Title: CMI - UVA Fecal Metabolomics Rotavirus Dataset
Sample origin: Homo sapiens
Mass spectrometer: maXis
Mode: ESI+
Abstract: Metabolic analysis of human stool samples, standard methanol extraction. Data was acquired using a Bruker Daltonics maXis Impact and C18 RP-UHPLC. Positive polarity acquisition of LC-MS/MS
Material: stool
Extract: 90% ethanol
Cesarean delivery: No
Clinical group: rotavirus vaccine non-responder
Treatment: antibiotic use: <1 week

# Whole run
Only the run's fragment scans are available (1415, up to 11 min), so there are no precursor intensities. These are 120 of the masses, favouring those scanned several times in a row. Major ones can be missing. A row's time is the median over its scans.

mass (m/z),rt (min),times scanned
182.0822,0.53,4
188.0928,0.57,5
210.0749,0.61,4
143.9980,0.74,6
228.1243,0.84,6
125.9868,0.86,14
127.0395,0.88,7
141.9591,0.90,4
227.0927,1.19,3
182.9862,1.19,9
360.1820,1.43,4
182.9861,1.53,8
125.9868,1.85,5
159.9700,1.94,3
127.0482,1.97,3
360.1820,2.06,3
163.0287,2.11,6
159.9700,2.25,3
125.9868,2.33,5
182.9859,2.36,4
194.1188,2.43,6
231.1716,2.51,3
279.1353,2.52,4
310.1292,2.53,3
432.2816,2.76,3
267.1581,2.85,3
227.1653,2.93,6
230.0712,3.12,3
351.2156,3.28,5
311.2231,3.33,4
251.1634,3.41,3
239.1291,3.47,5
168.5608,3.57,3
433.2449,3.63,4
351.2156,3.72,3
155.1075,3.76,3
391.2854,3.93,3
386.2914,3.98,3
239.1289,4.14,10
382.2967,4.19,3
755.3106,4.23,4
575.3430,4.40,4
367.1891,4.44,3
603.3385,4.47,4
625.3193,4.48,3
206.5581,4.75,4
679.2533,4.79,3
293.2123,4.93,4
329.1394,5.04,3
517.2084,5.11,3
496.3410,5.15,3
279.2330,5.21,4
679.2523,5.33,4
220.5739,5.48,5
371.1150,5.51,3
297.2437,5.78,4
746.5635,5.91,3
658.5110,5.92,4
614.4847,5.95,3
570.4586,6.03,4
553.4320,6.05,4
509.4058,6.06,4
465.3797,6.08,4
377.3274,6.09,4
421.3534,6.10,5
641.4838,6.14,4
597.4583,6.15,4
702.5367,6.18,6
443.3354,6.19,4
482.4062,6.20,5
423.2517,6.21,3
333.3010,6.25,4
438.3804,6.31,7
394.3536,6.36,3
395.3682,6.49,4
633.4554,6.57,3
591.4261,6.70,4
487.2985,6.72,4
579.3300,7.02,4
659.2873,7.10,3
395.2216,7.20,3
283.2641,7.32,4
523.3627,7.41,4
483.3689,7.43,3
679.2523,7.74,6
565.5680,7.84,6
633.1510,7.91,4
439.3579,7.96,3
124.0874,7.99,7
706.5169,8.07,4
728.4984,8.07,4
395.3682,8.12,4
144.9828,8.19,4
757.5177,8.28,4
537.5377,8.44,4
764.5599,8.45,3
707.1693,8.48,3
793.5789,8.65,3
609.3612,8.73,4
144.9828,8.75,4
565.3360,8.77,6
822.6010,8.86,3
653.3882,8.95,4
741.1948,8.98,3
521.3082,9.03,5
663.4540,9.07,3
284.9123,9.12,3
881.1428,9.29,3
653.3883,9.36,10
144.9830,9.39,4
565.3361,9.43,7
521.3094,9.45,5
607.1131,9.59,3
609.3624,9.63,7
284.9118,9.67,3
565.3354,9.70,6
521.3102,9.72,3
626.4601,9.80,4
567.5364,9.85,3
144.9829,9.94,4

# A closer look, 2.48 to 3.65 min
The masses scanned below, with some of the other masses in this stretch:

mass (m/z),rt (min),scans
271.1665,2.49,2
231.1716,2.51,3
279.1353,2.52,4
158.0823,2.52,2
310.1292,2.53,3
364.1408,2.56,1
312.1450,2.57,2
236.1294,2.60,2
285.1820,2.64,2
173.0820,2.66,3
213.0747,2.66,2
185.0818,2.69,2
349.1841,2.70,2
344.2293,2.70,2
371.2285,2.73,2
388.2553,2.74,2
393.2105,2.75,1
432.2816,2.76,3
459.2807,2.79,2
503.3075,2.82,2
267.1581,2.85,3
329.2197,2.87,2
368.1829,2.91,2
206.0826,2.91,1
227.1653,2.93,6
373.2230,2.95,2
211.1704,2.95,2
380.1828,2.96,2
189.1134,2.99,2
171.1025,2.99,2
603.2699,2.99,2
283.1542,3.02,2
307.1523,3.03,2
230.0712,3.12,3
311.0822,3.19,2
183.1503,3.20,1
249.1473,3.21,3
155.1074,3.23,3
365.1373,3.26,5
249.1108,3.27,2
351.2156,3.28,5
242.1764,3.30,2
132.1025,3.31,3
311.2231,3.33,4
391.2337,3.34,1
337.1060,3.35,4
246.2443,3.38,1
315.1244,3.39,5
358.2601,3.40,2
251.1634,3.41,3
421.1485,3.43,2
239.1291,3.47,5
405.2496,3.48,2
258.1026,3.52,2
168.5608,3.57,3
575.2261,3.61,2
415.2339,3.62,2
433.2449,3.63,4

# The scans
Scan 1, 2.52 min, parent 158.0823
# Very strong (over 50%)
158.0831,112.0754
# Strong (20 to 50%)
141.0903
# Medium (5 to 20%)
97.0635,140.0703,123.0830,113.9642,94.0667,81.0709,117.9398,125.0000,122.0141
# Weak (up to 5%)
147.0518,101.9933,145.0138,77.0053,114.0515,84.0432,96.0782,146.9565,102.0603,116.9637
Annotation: Ion formula C7H12NO3+; adduct and structure open.

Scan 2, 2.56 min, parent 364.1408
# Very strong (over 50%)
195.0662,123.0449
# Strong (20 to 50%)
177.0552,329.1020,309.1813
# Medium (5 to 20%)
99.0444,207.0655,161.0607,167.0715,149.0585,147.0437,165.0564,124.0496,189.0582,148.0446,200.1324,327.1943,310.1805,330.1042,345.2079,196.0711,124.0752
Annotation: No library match. Formula: undetermined. Mass differences fit H2O + NH3 to 329.1020, C8H13NO5 to 161.0607.

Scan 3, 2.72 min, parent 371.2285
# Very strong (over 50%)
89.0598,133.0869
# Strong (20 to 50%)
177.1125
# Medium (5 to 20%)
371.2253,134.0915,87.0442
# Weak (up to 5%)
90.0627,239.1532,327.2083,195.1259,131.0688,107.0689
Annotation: Likely Octaethylene glycol, OCCOCCOCCOCCOCCOCCOCCOCCO (C16H34O9, [M+H]+). Estimated probability 0.90. Class: Organooxygen compounds.
Candidates for C16H34O9 [M+H]+, with the chance of each: Octaethylene glycol, OCCOCCOCCOCCOCCOCCOCCOCCO 0.90 | none of these 0.10
Peak assignments: m/z 87.0442 C4H7O2+ | m/z 89.0598 C4H9O2+ (piece *CCOCCO) | m/z 133.0869 C6H13O3+ (piece *CCOCCOCCO) | m/z 177.1125 C8H17O4+ (piece *CCOCCOCCOCCO) | m/z 371.2253 C16H35O9+ (precursor)

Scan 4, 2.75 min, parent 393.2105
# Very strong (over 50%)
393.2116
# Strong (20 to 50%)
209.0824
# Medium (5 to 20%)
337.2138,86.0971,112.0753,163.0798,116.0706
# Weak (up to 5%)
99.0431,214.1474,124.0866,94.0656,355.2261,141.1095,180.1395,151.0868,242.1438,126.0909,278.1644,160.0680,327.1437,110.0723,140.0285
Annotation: Comes out with scan 3, and together they fit one molecule, C16H34O9, as [M+H]+ there and [M+Na]+ here. From this scan alone: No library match. Formula: undetermined. Small ions: 116.0706 C5H10NO2+, 94.0656 C6H8N+, 86.0971 C5H12N+. Often a marker: 86.0971 (leucine or isoleucine immonium); isomers are possible.

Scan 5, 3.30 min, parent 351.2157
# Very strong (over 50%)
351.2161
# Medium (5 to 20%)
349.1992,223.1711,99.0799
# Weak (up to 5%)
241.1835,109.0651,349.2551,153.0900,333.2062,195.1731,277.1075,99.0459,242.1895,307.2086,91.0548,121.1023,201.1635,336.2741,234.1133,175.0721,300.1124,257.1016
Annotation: Tentative composition C18H32NaO5+. A better scan would help confirm this.

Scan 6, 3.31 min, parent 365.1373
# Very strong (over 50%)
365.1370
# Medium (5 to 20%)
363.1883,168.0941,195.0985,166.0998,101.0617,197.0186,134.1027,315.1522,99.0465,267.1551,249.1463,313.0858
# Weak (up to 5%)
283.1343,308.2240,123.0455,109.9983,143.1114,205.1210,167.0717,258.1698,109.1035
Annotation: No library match. Formula: undetermined. Small ions: 123.0455 C7H7O2+.

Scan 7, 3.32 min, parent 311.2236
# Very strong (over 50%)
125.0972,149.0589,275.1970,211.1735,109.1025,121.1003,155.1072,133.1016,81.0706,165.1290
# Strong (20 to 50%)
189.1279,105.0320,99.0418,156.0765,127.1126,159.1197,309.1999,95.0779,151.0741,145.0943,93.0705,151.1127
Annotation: Tentative composition C18H31O4+.

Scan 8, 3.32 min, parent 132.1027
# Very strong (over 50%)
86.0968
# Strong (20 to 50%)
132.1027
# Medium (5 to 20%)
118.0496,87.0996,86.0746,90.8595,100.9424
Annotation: C6H14NO2+; most likely C6H13NO2 as [M+H]+. No structure assigned. Estimated probability 0.92. Class: Carboxylic acids and derivatives. A better scan would help confirm this.
Candidates for C6H13NO2 [M+H]+, with the chance of each: Leucine, CC(C)CC(N)C(=O)O 0.31 | none of these 0.69
Peak assignments: m/z 86.0968 C5H12N+ (CH2O2 lost) | m/z 132.1027 C6H14NO2+ (precursor)

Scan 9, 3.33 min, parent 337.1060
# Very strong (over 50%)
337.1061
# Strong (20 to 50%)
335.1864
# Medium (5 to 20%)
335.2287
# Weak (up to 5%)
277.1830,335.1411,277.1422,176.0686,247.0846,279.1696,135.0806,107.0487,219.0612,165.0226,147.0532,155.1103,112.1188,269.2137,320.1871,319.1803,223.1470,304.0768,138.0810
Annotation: Ion formula C18H18NaO5+; adduct and structure open. This ion alone may not settle the call.

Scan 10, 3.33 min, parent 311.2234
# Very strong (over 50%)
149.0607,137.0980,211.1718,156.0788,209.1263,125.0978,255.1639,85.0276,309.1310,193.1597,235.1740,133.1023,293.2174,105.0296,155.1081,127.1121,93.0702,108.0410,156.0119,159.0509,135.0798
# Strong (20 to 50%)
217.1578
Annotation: Ion formula C18H31O4+; adduct and structure open. Some main peaks are unassigned, so the spectrum may be mixed.

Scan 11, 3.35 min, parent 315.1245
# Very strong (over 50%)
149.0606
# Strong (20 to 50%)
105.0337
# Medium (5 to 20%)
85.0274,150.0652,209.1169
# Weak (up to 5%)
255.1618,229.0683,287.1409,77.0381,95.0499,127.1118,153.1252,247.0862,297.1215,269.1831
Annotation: Tentatively Diethylene glycol dibenzoate, O=C(OCCOCCOC(=O)c1ccccc1)c1ccccc1 or a related isomer (C18H18O5, [M+H]+). A better scan would help confirm this. Estimated probability 0.54.
Candidates for C18H18O5 [M+H]+, with the chance of each: Diethylene glycol dibenzoate, O=C(OCCOCCOC(=O)c1ccccc1)c1ccccc1 0.46 | none of these 0.54
Peak assignments: m/z 105.0337 C7H5O+ | m/z 149.0606 C9H9O2+ (C9H10O3 lost)

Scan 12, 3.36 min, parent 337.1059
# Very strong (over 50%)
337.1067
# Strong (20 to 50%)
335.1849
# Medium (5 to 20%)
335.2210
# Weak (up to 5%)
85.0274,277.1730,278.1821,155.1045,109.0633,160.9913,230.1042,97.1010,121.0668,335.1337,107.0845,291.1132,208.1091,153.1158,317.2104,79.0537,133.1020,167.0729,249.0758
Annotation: Ion formula C18H18NaO5+; adduct and structure open. This ion alone may not settle the call.

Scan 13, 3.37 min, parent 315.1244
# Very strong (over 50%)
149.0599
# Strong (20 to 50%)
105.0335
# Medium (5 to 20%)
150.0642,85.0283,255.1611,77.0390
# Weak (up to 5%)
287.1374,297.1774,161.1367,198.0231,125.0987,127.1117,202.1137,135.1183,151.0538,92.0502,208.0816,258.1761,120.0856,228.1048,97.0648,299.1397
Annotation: Likely Diethylene glycol dibenzoate, O=C(OCCOCCOC(=O)c1ccccc1)c1ccccc1 (C18H18O5, [M+H]+). Estimated probability 0.79.
Candidates for C18H18O5 [M+H]+, with the chance of each: Diethylene glycol dibenzoate, O=C(OCCOCCOC(=O)c1ccccc1)c1ccccc1 0.79 | none of these 0.21
Peak assignments: m/z 77.0390 C6H5+ phenyl | m/z 85.0283 C4H5O2+ | m/z 105.0335 C7H5O+ benzoyl | m/z 149.0599 C9H9O2+ (piece *CCOC(=O)c1ccccc1)

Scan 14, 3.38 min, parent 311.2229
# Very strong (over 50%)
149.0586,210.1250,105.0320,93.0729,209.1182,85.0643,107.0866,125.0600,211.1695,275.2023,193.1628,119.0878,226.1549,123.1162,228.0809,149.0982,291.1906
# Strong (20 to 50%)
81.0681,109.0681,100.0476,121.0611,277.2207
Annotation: C18H31O4+; most likely C18H30O4 as [M+H]+. No structure assigned. Some main peaks are unassigned, so the spectrum may be mixed.

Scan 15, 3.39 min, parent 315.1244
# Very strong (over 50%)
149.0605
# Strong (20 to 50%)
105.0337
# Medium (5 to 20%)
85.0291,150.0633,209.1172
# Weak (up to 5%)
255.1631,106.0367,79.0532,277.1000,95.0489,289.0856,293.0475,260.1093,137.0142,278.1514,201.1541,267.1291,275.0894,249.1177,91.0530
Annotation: Tentatively Diethylene glycol dibenzoate, O=C(OCCOCCOC(=O)c1ccccc1)c1ccccc1 or a related isomer (C18H18O5, [M+H]+). A better scan would help confirm this. Estimated probability 0.54.
Candidates for C18H18O5 [M+H]+, with the chance of each: Diethylene glycol dibenzoate, O=C(OCCOCCOC(=O)c1ccccc1)c1ccccc1 0.46 | none of these 0.54
Peak assignments: m/z 85.0291 C4H5O2+ | m/z 105.0337 C7H5O+ | m/z 149.0605 C9H9O2+ (C9H10O3 lost)

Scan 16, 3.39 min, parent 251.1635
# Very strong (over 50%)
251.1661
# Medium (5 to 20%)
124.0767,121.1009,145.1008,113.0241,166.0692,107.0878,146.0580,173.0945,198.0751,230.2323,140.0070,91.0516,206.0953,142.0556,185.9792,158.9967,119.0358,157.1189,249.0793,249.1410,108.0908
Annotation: Tentative composition C15H23O3+. The call may need more than this one scan.

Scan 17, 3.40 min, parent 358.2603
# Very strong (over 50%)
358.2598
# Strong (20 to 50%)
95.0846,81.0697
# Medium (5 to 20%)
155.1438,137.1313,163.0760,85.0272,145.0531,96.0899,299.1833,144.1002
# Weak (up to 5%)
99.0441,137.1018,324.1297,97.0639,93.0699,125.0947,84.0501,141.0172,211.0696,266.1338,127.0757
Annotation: Tentative composition C19H36NO5+. A better scan would help confirm this.

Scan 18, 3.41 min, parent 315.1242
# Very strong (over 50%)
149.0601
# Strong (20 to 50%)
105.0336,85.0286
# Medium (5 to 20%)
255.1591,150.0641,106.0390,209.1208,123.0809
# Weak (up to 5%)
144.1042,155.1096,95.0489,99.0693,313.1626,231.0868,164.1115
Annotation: Tentatively Diethylene glycol dibenzoate, O=C(OCCOCCOC(=O)c1ccccc1)c1ccccc1 (C18H18O5, [M+H]+). Estimated probability 0.60.
Candidates for C18H18O5 [M+H]+, with the chance of each: Diethylene glycol dibenzoate, O=C(OCCOCCOC(=O)c1ccccc1)c1ccccc1 0.60 | none of these 0.40
Peak assignments: m/z 85.0286 C4H5O2+ | m/z 105.0336 C7H5O+ | m/z 123.0809 C8H11O+ (C10H8O4 lost) | m/z 149.0601 C9H9O2+ (C9H10O3 lost)

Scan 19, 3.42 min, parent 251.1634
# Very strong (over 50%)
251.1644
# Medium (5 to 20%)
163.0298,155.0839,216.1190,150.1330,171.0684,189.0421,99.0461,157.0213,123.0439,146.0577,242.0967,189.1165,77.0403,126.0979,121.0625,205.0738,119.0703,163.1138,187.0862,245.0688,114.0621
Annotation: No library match. Formula: undetermined. Small ions: 119.0703 C5H11O3+.

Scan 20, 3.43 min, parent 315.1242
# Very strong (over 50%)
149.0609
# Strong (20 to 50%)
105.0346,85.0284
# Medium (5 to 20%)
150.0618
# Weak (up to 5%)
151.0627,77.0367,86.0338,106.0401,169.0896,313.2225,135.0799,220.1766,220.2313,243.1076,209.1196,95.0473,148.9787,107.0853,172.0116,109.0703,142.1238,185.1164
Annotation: Tentatively Diethylene glycol dibenzoate, O=C(OCCOCCOC(=O)c1ccccc1)c1ccccc1 or a related isomer (C18H18O5, [M+H]+). A better scan would help confirm this. Estimated probability 0.54.
Candidates for C18H18O5 [M+H]+, with the chance of each: Diethylene glycol dibenzoate, O=C(OCCOCCOC(=O)c1ccccc1)c1ccccc1 0.46 | none of these 0.54
Peak assignments: m/z 85.0284 C4H5O2+ | m/z 105.0346 C7H5O+ | m/z 149.0609 C9H9O2+ (C9H10O3 lost)

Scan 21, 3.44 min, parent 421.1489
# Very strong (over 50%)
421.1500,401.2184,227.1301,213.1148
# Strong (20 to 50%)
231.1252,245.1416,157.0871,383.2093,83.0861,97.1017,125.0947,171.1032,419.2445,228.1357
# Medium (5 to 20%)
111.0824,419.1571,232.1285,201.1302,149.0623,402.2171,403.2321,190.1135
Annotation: Ion formula C19H26NaO9+; adduct and structure open. This ion alone may not settle the call.

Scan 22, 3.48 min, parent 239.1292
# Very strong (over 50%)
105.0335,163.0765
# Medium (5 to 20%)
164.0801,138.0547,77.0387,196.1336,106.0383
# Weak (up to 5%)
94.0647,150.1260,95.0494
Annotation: C13H19O4+; most likely C13H18O4 as [M+H]+. No structure assigned. A better scan would help confirm this. Estimated probability 0.88.
Peak assignments: m/z 77.0387 C6H5+ (C7H14O4 lost) | m/z 105.0335 C7H5O+ (C6H14O3 lost) | m/z 163.0765 C10H11O2+ (C3H8O2 lost)

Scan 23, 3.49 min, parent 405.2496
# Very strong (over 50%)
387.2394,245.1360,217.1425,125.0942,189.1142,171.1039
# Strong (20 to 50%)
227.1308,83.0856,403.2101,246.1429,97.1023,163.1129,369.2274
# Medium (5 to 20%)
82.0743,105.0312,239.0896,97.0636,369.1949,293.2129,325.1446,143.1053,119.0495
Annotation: Tentative composition C20H37O8+.

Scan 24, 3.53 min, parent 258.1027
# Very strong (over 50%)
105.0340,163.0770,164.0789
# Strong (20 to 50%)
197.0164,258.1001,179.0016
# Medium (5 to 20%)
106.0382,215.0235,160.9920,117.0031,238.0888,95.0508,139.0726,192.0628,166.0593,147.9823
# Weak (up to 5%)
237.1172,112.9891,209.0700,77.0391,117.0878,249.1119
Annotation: Probably not a sample metabolite as such: calcium adduct ion, CaC10H20NO4+. Estimated probability 0.52.

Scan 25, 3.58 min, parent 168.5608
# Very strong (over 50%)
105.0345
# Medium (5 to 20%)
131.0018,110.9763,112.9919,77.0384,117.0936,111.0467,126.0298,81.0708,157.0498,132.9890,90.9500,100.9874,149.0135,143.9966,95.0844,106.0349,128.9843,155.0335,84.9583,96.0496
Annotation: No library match. Formula: undetermined.

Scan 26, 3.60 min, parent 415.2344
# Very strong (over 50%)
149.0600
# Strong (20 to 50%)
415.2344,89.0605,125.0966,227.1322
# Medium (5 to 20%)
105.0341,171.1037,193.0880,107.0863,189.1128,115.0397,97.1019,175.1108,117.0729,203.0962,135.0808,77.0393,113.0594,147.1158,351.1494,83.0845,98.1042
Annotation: Ion formula C21H35O8+; adduct and structure open. A better scan would help confirm this. Estimated probability 0.90.
Peak assignments: m/z 77.0393 C6H5+ | m/z 89.0605 C4H9O2+ | m/z 97.1019 C7H13+ | m/z 105.0341 C7H5O+ | m/z 107.0863 C8H11+ | m/z 113.0594 C6H9O2+ | m/z 115.0397 C5H7O3+ | m/z 125.0966 C8H13O+ | m/z 135.0808 C9H11O+ | m/z 149.0600 C9H9O2+ | m/z 189.1128 C9H17O4+ | m/z 193.0880 C11H13O3+ | m/z 415.2344 C21H35O8+ (precursor)

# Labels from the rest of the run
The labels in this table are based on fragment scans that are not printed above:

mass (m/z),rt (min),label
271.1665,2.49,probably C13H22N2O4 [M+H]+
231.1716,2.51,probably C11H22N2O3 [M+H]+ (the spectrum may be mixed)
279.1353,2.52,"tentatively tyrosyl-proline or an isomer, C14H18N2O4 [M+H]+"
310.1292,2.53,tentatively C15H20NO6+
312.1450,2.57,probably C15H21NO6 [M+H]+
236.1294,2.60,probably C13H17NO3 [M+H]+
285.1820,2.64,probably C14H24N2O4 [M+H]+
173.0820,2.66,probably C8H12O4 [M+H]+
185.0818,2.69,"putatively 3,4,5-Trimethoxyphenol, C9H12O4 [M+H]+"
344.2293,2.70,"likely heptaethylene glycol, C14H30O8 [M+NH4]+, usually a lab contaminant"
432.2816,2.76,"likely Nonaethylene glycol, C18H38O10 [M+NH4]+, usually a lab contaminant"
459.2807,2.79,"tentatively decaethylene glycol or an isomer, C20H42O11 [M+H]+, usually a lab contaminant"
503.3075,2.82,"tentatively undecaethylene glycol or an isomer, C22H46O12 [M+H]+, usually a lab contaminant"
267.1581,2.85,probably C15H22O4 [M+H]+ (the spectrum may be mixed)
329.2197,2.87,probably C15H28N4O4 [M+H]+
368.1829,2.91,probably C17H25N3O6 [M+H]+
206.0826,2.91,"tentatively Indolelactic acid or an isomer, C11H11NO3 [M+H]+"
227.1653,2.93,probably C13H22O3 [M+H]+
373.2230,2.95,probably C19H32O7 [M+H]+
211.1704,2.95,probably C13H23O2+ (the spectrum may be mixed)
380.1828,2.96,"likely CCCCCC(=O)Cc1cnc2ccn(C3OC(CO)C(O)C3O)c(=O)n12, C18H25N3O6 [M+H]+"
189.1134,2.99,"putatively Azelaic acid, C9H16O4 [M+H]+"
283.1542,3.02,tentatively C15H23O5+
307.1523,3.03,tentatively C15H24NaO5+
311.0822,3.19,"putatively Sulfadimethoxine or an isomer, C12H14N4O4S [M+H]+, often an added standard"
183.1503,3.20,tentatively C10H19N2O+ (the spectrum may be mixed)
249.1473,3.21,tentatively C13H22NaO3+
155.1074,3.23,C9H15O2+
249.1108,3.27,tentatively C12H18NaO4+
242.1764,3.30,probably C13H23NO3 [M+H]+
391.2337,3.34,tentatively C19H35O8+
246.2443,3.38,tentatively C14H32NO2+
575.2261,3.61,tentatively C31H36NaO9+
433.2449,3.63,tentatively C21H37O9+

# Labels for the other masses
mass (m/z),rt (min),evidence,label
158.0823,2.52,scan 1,probably C7H12NO3+
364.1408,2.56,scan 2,unlabelled
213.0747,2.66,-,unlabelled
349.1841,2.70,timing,"probably [M+Na]+ of the molecule that gives 344.2293 (likely heptaethylene glycol), usually a lab contaminant"
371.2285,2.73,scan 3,"likely Octaethylene glycol, C16H34O9 [M+H]+, usually a lab contaminant"
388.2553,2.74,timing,"probably [M+NH4]+ of the molecule that gives 371.2285 (likely Octaethylene glycol), usually a lab contaminant"
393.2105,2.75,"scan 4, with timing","probably [M+Na]+ of the molecule that gives 371.2285 (likely Octaethylene glycol), usually a lab contaminant"
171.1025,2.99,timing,probably [M+H-H2O]+ of the molecule that gives 189.1134 (putatively Azelaic acid)
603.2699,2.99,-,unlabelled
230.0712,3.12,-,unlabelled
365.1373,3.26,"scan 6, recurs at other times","unlabelled (perhaps background, or a peak's tail)"
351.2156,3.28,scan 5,tentatively C18H32NaO5+
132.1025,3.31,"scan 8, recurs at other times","probably C6H13NO2 [M+H]+ (perhaps background, or a peak's tail)"
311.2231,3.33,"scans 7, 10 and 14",probably C18H30O4 [M+H]+ (the spectrum may be mixed)
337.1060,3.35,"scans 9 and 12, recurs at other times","probably C18H18NaO5+ (perhaps background, or a peak's tail)"
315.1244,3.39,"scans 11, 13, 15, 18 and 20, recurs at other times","likely Diethylene glycol dibenzoate, C18H18O5 [M+H]+, usually a lab contaminant (perhaps background, or a peak's tail)"
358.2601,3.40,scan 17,tentatively C19H36NO5+
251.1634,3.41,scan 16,tentatively C15H23O3+
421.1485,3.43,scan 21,probably C19H26NaO9+
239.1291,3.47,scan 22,probably C13H18O4 [M+H]+
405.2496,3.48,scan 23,tentatively C20H37O8+
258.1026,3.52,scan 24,probably a calcium adduct ion
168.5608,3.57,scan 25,unlabelled
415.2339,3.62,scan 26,probably C21H35O8+

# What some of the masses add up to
- At 2.70 min, 2 masses probably come from one molecule, likely heptaethylene glycol (C14H30O8), usually a lab contaminant: 344.2293 [M+NH4]+ and 349.1841 [M+Na]+.
- At 2.73 min, 3 masses probably come from one molecule, likely Octaethylene glycol (C16H34O9), usually a lab contaminant: 371.2285 [M+H]+, 393.2105 [M+Na]+ and 388.2553 [M+NH4]+.
- At 2.99 min, 2 masses probably come from one molecule, putatively Azelaic acid (C9H16O4): 189.1134 [M+H]+ and 171.1025 [M+H-H2O]+.